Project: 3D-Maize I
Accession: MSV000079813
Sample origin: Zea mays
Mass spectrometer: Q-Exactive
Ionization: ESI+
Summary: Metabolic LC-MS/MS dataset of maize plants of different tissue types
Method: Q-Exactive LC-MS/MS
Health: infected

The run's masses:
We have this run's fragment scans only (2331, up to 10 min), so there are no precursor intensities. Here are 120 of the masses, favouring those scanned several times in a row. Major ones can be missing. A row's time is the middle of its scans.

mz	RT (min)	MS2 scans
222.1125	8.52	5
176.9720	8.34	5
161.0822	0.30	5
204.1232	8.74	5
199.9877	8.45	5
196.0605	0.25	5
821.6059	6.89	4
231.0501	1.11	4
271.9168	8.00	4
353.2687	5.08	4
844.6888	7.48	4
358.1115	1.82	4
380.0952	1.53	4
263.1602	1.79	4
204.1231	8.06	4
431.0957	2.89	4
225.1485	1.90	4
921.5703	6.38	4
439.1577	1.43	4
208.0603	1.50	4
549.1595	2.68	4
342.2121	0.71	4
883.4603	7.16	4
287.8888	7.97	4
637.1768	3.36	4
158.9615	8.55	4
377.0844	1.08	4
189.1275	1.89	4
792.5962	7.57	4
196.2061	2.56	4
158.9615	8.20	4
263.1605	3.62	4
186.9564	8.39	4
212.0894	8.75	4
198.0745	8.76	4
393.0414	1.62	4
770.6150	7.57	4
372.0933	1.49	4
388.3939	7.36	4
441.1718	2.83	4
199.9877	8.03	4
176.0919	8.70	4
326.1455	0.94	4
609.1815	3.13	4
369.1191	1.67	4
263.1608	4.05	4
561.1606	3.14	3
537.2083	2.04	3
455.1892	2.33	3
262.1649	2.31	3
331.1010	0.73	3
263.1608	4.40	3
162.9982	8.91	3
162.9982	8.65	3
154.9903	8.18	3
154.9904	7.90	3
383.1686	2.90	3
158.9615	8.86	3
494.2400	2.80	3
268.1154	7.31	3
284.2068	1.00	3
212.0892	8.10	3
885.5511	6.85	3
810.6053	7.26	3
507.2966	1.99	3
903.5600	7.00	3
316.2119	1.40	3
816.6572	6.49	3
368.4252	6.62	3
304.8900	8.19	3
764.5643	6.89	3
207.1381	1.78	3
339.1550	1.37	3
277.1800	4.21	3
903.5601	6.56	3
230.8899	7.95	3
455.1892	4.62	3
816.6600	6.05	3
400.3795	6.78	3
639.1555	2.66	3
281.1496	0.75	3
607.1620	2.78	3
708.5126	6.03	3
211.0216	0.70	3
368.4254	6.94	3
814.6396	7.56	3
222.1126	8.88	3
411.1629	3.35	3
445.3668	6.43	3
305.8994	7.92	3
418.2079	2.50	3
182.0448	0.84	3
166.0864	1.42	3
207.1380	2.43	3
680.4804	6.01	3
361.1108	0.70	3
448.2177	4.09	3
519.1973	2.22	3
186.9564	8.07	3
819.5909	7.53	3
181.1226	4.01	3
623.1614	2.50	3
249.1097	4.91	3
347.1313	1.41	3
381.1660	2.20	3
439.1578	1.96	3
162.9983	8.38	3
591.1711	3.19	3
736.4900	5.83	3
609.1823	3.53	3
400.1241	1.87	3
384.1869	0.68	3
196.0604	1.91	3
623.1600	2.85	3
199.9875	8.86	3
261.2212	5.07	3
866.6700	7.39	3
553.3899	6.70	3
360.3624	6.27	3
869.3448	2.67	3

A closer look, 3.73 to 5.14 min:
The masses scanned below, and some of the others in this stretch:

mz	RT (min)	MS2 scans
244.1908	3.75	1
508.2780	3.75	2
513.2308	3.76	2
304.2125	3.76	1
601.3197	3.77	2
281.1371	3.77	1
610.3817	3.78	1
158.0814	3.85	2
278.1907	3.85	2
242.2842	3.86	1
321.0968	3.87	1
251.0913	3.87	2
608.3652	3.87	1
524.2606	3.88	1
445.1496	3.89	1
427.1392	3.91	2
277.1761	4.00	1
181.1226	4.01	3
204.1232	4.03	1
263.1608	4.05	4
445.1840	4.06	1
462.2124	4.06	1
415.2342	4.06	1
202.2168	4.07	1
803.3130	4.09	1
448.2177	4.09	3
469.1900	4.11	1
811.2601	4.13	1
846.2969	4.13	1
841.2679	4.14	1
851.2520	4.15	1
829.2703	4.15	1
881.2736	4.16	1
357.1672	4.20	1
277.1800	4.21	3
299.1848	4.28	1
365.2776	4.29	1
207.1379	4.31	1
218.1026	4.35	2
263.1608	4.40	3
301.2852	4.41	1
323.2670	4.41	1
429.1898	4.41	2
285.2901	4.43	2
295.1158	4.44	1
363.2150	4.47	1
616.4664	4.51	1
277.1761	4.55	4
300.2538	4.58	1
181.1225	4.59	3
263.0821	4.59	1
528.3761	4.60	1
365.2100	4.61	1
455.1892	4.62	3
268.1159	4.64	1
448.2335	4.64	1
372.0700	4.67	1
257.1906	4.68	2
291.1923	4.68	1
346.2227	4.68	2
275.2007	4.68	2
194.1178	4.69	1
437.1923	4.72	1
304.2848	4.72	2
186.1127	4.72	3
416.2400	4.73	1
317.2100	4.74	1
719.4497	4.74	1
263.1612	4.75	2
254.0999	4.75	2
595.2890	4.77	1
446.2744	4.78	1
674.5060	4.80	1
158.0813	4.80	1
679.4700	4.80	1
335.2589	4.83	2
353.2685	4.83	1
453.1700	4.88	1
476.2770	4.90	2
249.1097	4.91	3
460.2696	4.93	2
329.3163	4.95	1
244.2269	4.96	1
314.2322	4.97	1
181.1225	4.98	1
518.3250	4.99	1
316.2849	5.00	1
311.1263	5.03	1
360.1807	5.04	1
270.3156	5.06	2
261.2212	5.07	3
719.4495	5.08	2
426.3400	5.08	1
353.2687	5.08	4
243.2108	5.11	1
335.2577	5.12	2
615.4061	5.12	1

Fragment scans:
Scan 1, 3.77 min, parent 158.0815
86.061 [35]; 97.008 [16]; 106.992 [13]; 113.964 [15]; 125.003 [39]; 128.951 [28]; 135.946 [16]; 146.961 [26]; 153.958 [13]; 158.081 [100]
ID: The ion is C7H12NO3+. Another ion of the same compound would help confirm this. Some main peaks are unassigned, so the spectrum may be mixed.

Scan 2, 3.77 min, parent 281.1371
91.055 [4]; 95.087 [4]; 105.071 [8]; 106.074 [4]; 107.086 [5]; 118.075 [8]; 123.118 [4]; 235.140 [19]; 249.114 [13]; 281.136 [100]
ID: Low-mass fragments fit 107.086 C8H11+, 91.055 C7H7+.

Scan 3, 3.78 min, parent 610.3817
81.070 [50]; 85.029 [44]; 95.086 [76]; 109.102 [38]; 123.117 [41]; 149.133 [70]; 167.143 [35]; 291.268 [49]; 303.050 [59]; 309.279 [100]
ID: Low-mass fragments fit 149.133 C11H17+, 123.117 C9H15+, 109.102 C8H13+, 95.086 C7H11+, 85.029 C4H5O2+, 81.070 C6H9+.

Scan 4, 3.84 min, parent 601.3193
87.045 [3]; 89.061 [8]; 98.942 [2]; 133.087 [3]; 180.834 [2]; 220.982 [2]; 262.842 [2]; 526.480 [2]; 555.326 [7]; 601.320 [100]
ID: Low-mass fragments fit 133.087 C6H13O3+.

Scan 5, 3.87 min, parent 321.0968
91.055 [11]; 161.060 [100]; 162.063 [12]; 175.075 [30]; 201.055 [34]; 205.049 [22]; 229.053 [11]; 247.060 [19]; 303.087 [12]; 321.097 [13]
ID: The ion is C16H17O7+. Estimated probability 1.00.
Fragment ions:
  m/z 321.097 C16H17O7+ (precursor)
  m/z 303.087 C16H15O6+ (H2O lost)
  m/z 247.060 C13H11O5+ (C3H6O2 lost)
  m/z 205.049 C11H9O4+ (C5H8O3 lost)
  m/z 201.055 C12H9O3+ (C4H8O4 lost)
  m/z 175.075 C11H11O2+ (C5H6O5 lost)
  m/z 161.060 C10H9O2+ (C6H8O5 lost)
  m/z 91.055 C7H7+

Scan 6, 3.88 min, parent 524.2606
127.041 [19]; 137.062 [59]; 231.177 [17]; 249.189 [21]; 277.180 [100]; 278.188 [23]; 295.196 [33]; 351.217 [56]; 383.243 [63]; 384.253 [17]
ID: Neutral losses: C2H8NO4P to 383.243.

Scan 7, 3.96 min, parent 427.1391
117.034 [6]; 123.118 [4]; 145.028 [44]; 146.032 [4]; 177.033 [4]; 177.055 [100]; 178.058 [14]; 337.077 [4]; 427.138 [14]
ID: The ion is C23H23O8+. Another ion of the same compound would help confirm this. Estimated probability 0.95.
Fragment ions:
  m/z 427.138 C23H23O8+ (precursor)
  m/z 177.055 C10H9O3+
  m/z 145.028 C9H5O2+
  m/z 117.034 C8H5O+

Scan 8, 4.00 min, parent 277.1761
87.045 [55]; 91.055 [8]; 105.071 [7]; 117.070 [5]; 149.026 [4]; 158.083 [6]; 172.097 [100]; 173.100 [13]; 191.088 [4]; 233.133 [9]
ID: The ion is C12H25N2O5+. Estimated probability 0.96.
Fragment ions:
  m/z 172.097 C8H14NO3+ (C4H11NO2 lost)
  m/z 117.070 C9H9+
  m/z 91.055 C7H7+
  m/z 87.045 C4H7O2+ (C8H18N2O3 lost)

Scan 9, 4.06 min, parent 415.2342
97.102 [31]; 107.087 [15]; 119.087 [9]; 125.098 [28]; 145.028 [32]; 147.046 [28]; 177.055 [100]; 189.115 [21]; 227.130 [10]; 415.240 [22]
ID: Tentative composition C22H31N4O4+. Estimated probability 0.70.
Fragment ions:
  m/z 227.130 C13H15N4+ (C9H16O4 lost)
  m/z 189.115 C10H13N4+
  m/z 177.055 C10H9O3+
  m/z 145.028 C9H5O2+
  m/z 119.087 C9H11+
  m/z 97.102 C7H13+

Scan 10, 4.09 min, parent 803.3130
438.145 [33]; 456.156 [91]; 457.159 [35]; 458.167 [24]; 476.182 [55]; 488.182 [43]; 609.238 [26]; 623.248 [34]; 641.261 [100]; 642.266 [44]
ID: Ion C41H47N4O13+, likely [M+H]+ of C41H46N4O13; structure open. Estimated probability 0.95.
Fragment ions:
  m/z 641.261 C35H37N4O8+ (C6H10O5 lost)
  m/z 488.182 C27H26N3O6+
  m/z 476.182 C26H26N3O6+
  m/z 458.167 C20H28NO11+
  m/z 456.156 C26H22N3O5+
  m/z 438.145 C26H20N3O4+

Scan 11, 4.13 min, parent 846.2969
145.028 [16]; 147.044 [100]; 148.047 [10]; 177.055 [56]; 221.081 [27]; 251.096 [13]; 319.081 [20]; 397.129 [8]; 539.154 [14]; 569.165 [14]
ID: The ion is C44H48NO16+. Another ion of the same compound would help confirm this. Estimated probability 0.94.
Fragment ions:
  m/z 569.165 C29H29O12+
  m/z 539.154 C28H27O11+
  m/z 397.129 C22H21O7+
  m/z 319.081 C16H15O7+
  m/z 251.096 C16H13NO2+•
  m/z 221.081 C12H13O4+
  m/z 177.055 C10H9O3+
  m/z 147.044 C9H7O2+
  m/z 145.028 C9H5O2+

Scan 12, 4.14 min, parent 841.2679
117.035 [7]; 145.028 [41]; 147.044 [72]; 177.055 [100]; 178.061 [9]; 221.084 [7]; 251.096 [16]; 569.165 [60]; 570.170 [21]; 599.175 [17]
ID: Comes out with scan 10, and the two masses fit one molecule, C41H46N4O13, as [M+H]+ there and [M+K]+ here. So this ion is probably C41H46KN4O13+.
Fragment ions:
  m/z 251.096 C14H16KN2+
  m/z 147.044 C9H7O2+
  m/z 145.028 C9H5O2+

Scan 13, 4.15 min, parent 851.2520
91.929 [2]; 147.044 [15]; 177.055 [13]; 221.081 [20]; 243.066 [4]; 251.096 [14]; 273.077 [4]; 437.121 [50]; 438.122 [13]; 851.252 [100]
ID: The ion is C44H44NaO16+. Another ion of the same compound would help confirm this. Estimated probability 0.97.
Fragment ions:
  m/z 851.252 C44H44NaO16+ (precursor)
  m/z 437.121 C22H22NaO8+
  m/z 273.077 C15H13O5+
  m/z 243.066 C14H11O4+
  m/z 221.081 C12H13O4+
  m/z 177.055 C10H9O3+
  m/z 147.044 C9H7O2+

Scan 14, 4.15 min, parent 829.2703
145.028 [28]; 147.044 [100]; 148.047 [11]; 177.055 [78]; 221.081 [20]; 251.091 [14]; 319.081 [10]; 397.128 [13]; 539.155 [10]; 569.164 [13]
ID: The ion is C44H45O16+. Estimated probability 0.99.
Fragment ions:
  m/z 569.164 C29H29O12+
  m/z 539.155 C28H27O11+
  m/z 397.128 C22H21O7+
  m/z 319.081 C16H15O7+
  m/z 251.091 C13H15O5+
  m/z 221.081 C12H13O4+
  m/z 177.055 C10H9O3+
  m/z 147.044 C9H7O2+
  m/z 145.028 C9H5O2+

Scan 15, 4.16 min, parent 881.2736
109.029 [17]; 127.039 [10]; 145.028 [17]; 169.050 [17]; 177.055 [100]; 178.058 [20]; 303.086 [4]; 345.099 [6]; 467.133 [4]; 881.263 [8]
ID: [M+H-H2O]+ of C40H50O23; a weak lead is COc1cc(C=CC(=O)OC2C(O)C(COC(=O)C=Cc3ccc(OC4OC(CO)C(O)C(O)C4O)c(OC)c3)OC2(CO)OC2OC(COC(C)=O)C(O)C(O)C2O)ccc1O or something close to it. Estimated probability 0.50.
Fragment ions:
  m/z 881.263 C40H49O22+ (precursor)
  m/z 467.133 C25H23O9+
  m/z 345.099 C18H17O7+
  m/z 177.055 C10H9O3+
  m/z 169.050 C8H9O4+
  m/z 145.028 C9H5O2+
  m/z 127.039 C6H7O3+
  m/z 109.029 C6H5O2+

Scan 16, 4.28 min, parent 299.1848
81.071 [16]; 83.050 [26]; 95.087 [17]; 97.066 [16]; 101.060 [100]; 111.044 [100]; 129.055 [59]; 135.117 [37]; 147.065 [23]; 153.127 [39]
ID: The ion is C16H27O5+. Estimated probability 1.00.
Fragment ions:
  m/z 153.127 C10H17O+ (C6H10O4 lost)
  m/z 147.065 C6H11O4+ (C10H16O lost)
  m/z 135.117 C10H15+ (C6H12O5 lost)
  m/z 129.055 C6H9O3+ (C10H18O2 lost)
  m/z 111.044 C6H7O2+ (C10H20O3 lost)
  m/z 101.060 C5H9O2+ (C11H18O3 lost)
  m/z 83.050 C5H7O+

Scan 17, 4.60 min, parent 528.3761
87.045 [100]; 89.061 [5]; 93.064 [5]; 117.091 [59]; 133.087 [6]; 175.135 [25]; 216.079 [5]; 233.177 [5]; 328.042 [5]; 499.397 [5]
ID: The ion is C25H54NO10+. Estimated probability 0.91.
Fragment ions:
  m/z 175.135 C12H17N+•
  m/z 117.091 C6H13O2+
  m/z 87.045 C4H7O2+

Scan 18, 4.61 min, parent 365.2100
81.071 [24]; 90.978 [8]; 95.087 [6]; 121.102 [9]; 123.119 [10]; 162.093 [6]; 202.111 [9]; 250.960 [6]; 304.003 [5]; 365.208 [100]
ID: Low-mass fragments fit 121.102 C9H13+, 95.087 C7H11+.

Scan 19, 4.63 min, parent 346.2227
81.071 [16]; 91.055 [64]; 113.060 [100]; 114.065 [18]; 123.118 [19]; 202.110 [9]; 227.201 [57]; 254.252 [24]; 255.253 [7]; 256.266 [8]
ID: Ion C17H32NO6+, likely [M+NH4]+ of C17H28O6; structure open. Estimated probability 0.73.
Fragment ions:
  m/z 227.201 C14H27O2+ (C3H5NO4 lost)
  m/z 113.060 C6H9O2+
  m/z 91.055 C7H7+
Candidates for C17H28O6 [M+NH4]+, with the chance of each:
  C=C(C)C(=O)OCCOCCCCCOCCOC(=O)C(=C)C (in silico), p=8%
  C=C(C)C(=O)OCCOCC(C)(C)COCCOC(=O)C(=C)C, p=3%
  not listed, p=89%

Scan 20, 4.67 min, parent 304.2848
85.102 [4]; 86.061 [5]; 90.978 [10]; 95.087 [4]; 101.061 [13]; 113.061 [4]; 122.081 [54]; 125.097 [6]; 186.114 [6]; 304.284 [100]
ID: Tentative composition C17H38NO3+. This scan alone may not settle the call. Estimated probability 0.89.
Fragment ions:
  m/z 304.284 C17H38NO3+ (precursor)
  m/z 125.097 C8H13O+
  m/z 122.081 C4H12NO3+ (C13H26 lost)
  m/z 85.102 C6H13+

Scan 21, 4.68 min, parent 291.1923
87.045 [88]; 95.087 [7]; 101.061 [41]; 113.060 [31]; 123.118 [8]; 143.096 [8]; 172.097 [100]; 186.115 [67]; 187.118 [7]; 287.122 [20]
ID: Tentative composition C16H28NaO3+. Another ion of the same compound would help confirm this. Some main peaks are unassigned, so the spectrum may be mixed.

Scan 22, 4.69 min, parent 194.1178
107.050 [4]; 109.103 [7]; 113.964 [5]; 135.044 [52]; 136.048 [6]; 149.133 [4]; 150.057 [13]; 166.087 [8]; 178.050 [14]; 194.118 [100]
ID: Tentative composition C11H16NO2+. Estimated probability 0.79.
Fragment ions:
  m/z 194.118 C11H16NO2+ (precursor)
  m/z 166.087 C9H12NO2+ (C2H4 lost)
  m/z 135.044 C8H7O2+ (C3H9N lost)
  m/z 107.050 C7H7O+ (C4H9NO lost)

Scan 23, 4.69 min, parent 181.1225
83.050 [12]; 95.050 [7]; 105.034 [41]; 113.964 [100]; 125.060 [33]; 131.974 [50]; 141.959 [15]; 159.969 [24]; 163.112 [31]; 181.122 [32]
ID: The ion is C11H17O2+. This scan alone may not settle the call. Some main peaks are unassigned, so the spectrum may be mixed.

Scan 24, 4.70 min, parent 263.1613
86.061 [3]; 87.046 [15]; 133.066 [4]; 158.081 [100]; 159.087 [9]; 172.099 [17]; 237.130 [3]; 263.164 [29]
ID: Tentative composition C11H23N2O5+. This scan alone may not settle the call. Estimated probability 0.77.
Fragment ions:
  m/z 263.164 C11H23N2O5+ (precursor)
  m/z 172.099 C11H12N2+•
  m/z 158.081 C7H12NO3+ (C4H11NO2 lost)

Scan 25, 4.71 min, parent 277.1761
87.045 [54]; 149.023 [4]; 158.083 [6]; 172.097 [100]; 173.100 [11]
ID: Tentative composition C12H25N2O5+. Estimated probability 0.90.
Fragment ions:
  m/z 172.097 C8H14NO3+ (C4H11NO2 lost)
  m/z 149.023 C8H5O3+
  m/z 87.045 C4H7O2+ (C8H18N2O3 lost)

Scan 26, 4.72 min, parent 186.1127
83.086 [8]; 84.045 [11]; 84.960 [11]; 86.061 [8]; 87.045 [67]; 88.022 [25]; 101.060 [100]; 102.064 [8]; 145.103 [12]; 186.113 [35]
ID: Tentative composition C9H16NO3+. Estimated probability 0.78.
Fragment ions:
  m/z 186.113 C9H16NO3+ (precursor)
  m/z 101.060 C5H9O2+ (C4H7NO lost)
  m/z 87.045 C4H7O2+ (C5H9NO lost)
  m/z 86.061 C4H8NO+ (C5H8O2 lost)
  m/z 84.045 C4H6NO+ (C5H10O2 lost)
  m/z 83.086 C6H11+ (C3H5NO3 lost)

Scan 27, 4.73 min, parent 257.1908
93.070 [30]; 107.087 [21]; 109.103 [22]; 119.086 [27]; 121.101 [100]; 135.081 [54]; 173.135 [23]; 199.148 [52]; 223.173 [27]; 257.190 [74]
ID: Tentative composition C18H25O+. This scan alone may not settle the call. Estimated probability 0.78.
Fragment ions:
  m/z 257.190 C18H25O+ (precursor)
  m/z 199.148 C15H19+ (C3H6O lost)
  m/z 135.081 C9H11O+ (C9H14 lost)
  m/z 121.101 C9H13+ (C9H12O lost)
  m/z 119.086 C9H11+ (C9H14O lost)
  m/z 93.070 C7H9+ (C11H16O lost)
Candidates, with the chance of each:
  CC12CCC3C(C=C4C=CCCC43C)C1CCC2=O as [M+H]+, p=15%
  Nandrolone, CC12CCC3C4CCC(=O)C=C4CCC3C1CCC2O as [M+H-H2O]+, p=6%
  not listed, p=79%

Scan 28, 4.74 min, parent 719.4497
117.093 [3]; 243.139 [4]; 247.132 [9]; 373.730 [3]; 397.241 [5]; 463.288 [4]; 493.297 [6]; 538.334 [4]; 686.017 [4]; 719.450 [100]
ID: Tentative composition C42H64NaO8+. This scan alone may not settle the call.

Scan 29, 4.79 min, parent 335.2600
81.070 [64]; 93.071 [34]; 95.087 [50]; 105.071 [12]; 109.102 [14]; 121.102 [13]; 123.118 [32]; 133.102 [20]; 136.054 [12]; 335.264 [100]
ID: Low-mass fragments fit 105.071 C8H9+, 81.070 C6H9+.

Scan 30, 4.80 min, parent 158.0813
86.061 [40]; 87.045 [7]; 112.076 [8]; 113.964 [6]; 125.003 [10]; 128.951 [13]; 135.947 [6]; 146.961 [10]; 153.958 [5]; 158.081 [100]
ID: Reads as inorganic or metal-containing ion. This scan alone may not settle the call. Estimated probability 0.78.

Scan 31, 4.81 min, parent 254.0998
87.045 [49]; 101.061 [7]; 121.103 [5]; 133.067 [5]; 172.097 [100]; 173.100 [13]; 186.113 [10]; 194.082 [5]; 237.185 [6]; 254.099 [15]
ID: Ion C10H17NNaO5+, likely [M+Na]+ of C10H17NO5; structure open. This scan alone may not settle the call. Estimated probability 0.73.
Fragment ions:
  m/z 254.099 C10H17NNaO5+ (precursor)
  m/z 194.082 C10H12NO3+
  m/z 186.113 C9H16NO3+ (CHNaO2 lost)
  m/z 172.097 C8H14NO3+ (C2H3NaO2 lost)
  m/z 87.045 C4H7O2+ (C6H10NNaO3 lost)
Candidates for C10H17NO5 [M+Na]+, with the chance of each:
  2-[acetyl(2-acetyloxyethyl)amino]ethyl acetate, CC(=O)OCCN(CCOC(C)=O)C(C)=O, p=27%
  not listed, p=73%

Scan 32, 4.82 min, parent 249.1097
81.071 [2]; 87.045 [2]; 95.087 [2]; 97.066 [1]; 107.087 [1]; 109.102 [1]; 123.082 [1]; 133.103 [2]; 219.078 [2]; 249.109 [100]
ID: Tentative composition C12H18NaO4+. This scan alone may not settle the call.

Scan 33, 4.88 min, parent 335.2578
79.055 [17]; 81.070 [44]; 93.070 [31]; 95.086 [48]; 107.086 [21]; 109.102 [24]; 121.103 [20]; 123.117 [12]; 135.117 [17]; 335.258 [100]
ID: Tentatively the lipid MG 18:3 (C21H36O4, [M+H-H2O]+). Estimated probability 0.69.
Fragment ions:
  m/z 335.258 C21H35O3+ (precursor)
  m/z 135.117 C10H15+
  m/z 123.117 C9H15+
  m/z 109.102 C8H13+
  m/z 107.086 C8H11+
  m/z 95.086 C7H11+
  m/z 93.070 C7H9+
  m/z 81.070 C6H9+
  m/z 79.055 C6H7+

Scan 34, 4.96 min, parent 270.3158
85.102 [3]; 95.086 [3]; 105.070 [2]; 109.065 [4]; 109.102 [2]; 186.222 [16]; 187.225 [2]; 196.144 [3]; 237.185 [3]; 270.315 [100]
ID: The ion is C18H40N+.

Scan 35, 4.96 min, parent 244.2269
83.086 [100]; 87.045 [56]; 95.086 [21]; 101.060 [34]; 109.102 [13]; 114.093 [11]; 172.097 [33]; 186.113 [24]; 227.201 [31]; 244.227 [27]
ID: The ion is C14H30NO2+. Estimated probability 0.99.
Fragment ions:
  m/z 244.227 C14H30NO2+ (precursor)
  m/z 227.201 C14H27O2+ (NH3 lost)
  m/z 109.102 C8H13+
  m/z 101.060 C5H9O2+ (C9H21N lost)
  m/z 95.086 C7H11+
  m/z 87.045 C4H7O2+ (C10H23N lost)
  m/z 83.086 C6H11+ (C8H19NO2 lost)

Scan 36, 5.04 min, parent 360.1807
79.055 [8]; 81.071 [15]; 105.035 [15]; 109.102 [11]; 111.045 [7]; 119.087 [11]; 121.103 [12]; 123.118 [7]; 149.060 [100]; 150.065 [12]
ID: The ion is C20H26NO5+. Estimated probability 0.95.
Fragment ions:
  m/z 149.060 C9H9O2+
  m/z 123.118 C9H15+
  m/z 111.045 C6H7O2+
  m/z 79.055 C6H7+

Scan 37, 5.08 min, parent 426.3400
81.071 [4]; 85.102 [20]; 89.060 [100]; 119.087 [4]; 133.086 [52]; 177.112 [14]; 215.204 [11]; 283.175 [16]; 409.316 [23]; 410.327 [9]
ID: Ion C21H48NO7+, likely [M+NH4]+ of C21H44O7; structure open. Estimated probability 0.98.
Fragment ions:
  m/z 409.316 C21H45O7+ (NH3 lost)
  m/z 283.175 C12H27O7+ (C9H21N lost)
  m/z 177.112 C8H17O4+
  m/z 133.086 C6H13O3+
  m/z 119.087 C9H11+
  m/z 89.060 C4H9O2+
  m/z 85.102 C6H13+
  m/z 81.071 C6H9+
Candidates for C21H44O7 [M+NH4]+, with the chance of each:
  CCCCCCCCCOCCOCCOCCOCCOCCOCCO, p=49%
  not listed, p=51%

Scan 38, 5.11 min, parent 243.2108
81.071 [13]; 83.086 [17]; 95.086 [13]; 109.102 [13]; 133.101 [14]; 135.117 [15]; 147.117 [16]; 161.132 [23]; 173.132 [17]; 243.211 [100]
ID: The ion is C18H27+. Estimated probability 1.00.
Fragment ions:
  m/z 243.211 C18H27+ (precursor)
  m/z 173.132 C13H17+ (C5H10 lost)
  m/z 161.132 C12H17+ (C6H10 lost)
  m/z 147.117 C11H15+ (C7H12 lost)
  m/z 135.117 C10H15+ (C8H12 lost)
  m/z 133.101 C10H13+ (C8H14 lost)
  m/z 109.102 C8H13+ (C10H14 lost)
  m/z 95.086 C7H11+ (C11H16 lost)
  m/z 83.086 C6H11+ (C12H16 lost)
  m/z 81.071 C6H9+ (C12H18 lost)

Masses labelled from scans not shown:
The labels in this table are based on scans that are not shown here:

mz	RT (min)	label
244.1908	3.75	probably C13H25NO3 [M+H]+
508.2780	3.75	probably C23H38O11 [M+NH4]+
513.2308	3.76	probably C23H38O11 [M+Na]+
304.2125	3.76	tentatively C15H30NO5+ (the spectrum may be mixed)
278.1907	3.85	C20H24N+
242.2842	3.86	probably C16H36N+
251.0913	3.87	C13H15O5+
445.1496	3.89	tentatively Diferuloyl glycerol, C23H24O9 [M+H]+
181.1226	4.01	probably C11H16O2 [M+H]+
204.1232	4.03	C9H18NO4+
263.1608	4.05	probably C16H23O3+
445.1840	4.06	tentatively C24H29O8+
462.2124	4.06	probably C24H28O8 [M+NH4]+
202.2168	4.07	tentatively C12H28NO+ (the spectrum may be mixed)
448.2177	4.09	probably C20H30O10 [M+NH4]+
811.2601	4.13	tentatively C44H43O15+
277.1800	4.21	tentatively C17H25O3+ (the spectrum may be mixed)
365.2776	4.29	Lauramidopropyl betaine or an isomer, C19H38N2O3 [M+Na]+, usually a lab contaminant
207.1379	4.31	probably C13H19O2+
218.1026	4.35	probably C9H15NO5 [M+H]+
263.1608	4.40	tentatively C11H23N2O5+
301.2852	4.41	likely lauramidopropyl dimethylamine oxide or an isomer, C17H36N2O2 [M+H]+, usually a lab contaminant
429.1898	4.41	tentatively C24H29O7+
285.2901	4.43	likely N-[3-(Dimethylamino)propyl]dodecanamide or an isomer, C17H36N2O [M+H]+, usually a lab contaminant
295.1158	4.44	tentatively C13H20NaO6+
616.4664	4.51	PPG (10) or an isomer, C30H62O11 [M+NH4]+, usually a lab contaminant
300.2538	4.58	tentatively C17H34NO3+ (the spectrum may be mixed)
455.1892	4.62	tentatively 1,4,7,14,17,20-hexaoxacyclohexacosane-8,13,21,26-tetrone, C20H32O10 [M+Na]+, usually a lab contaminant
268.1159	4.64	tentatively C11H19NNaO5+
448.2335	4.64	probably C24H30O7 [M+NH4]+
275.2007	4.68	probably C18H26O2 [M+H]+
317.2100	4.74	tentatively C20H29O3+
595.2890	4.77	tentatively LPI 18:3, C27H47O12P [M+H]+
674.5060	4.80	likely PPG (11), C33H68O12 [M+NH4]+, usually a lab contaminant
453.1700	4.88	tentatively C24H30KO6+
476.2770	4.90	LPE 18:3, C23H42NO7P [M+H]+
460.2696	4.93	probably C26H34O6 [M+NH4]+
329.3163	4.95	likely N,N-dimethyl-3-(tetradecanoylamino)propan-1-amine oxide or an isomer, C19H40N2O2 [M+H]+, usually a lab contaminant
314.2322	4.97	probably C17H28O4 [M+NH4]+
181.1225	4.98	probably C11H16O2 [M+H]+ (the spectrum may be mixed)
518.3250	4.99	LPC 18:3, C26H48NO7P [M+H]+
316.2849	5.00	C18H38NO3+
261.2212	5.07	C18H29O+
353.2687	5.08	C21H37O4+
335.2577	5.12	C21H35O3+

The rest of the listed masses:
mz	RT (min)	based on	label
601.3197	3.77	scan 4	not assigned
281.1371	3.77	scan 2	not assigned
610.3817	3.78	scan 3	not assigned
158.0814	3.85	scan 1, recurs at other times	probably C7H12NO3+ (the spectrum may be mixed) (perhaps background, or a peak's tail)
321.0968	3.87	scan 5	C16H17O7+
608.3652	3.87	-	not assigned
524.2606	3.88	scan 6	not assigned
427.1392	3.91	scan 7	probably C23H23O8+
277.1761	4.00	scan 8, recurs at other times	C12H25N2O5+ (perhaps background, or a peak's tail)
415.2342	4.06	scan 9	tentatively C22H31N4O4+
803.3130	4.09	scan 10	probably C41H46N4O13 [M+H]+
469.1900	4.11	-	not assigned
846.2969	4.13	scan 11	probably C44H48NO16+
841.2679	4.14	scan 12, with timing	probably [M+K]+ of the molecule that gives 803.3130 (C41H46N4O13)
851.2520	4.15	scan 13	probably C44H44NaO16+
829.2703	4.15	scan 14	C44H45O16+
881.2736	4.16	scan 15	tentatively COc1cc(C=CC(=O)OC2C(O)C(COC(=O)C=Cc3ccc(OC4OC(CO)C(O)C(O)C4O)c(OC)c3)OC2(CO)OC2OC(COC(C)=O)C(O)C(O)C2O)ccc1O or an isomer, C40H50O23 [M+H-H2O]+
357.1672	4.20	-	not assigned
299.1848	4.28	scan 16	C16H27O5+
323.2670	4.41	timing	probably [M+Na]+ of the molecule that gives 301.2852 (likely lauramidopropyl dimethylamine oxide or an isomer), usually a lab contaminant
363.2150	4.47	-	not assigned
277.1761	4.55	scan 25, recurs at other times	tentatively C12H25N2O5+ (perhaps background, or a peak's tail)
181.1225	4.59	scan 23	probably C11H17O2+ (the spectrum may be mixed)
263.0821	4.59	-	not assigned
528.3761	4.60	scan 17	C25H54NO10+
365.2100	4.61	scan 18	not assigned
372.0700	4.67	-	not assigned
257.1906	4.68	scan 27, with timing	probably [M+H-H2O]+ of the molecule that gives 275.2007 (C18H26O2)
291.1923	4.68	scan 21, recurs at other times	tentatively C16H28NaO3+ (the spectrum may be mixed) (perhaps background, or a peak's tail)
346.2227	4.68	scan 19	probably C17H28O6 [M+NH4]+
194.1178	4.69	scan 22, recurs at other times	tentatively C11H16NO2+ (perhaps background, or a peak's tail)
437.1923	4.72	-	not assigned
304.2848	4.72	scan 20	tentatively C17H38NO3+
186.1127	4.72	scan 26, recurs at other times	tentatively C9H16NO3+ (perhaps background, or a peak's tail)
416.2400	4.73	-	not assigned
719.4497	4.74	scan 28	tentatively C42H64NaO8+
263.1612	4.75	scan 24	tentatively C11H23N2O5+
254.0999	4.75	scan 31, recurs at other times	probably C10H17NO5 [M+Na]+ (perhaps background, or a peak's tail)
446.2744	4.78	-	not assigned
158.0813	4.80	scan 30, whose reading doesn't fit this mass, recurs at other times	not assigned (perhaps background, or a peak's tail)
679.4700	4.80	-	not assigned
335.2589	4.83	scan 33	tentatively MG 18:3, C21H36O4 [M+H-H2O]+
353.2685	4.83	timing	probably [M+H]+ of the molecule that gives 335.2589 (tentatively MG 18:3)
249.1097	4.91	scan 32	tentatively C12H18NaO4+
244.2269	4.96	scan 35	C14H30NO2+
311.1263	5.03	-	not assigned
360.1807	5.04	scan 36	C20H26NO5+
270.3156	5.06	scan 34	probably C18H40N+
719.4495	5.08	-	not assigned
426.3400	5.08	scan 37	probably C21H44O7 [M+NH4]+
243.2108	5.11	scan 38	C18H27+
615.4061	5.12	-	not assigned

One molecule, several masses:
- At 4.09 min, 2 masses probably come from one molecule, C41H46N4O13: 803.3130 [M+H]+ and 841.2679 [M+K]+.
- At 4.41 min, 2 masses probably come from one molecule, likely lauramidopropyl dimethylamine oxide or an isomer (C17H36N2O2), usually a lab contaminant: 301.2852 [M+H]+ and 323.2670 [M+Na]+.
- At 4.68 min, 2 masses probably come from one molecule, C18H26O2: 275.2007 [M+H]+ and 257.1906 [M+H-H2O]+.
- At 4.83 min, 2 masses probably come from one molecule, tentatively MG 18:3 (C21H36O4): 335.2589 [M+H-H2O]+ and 353.2685 [M+H]+.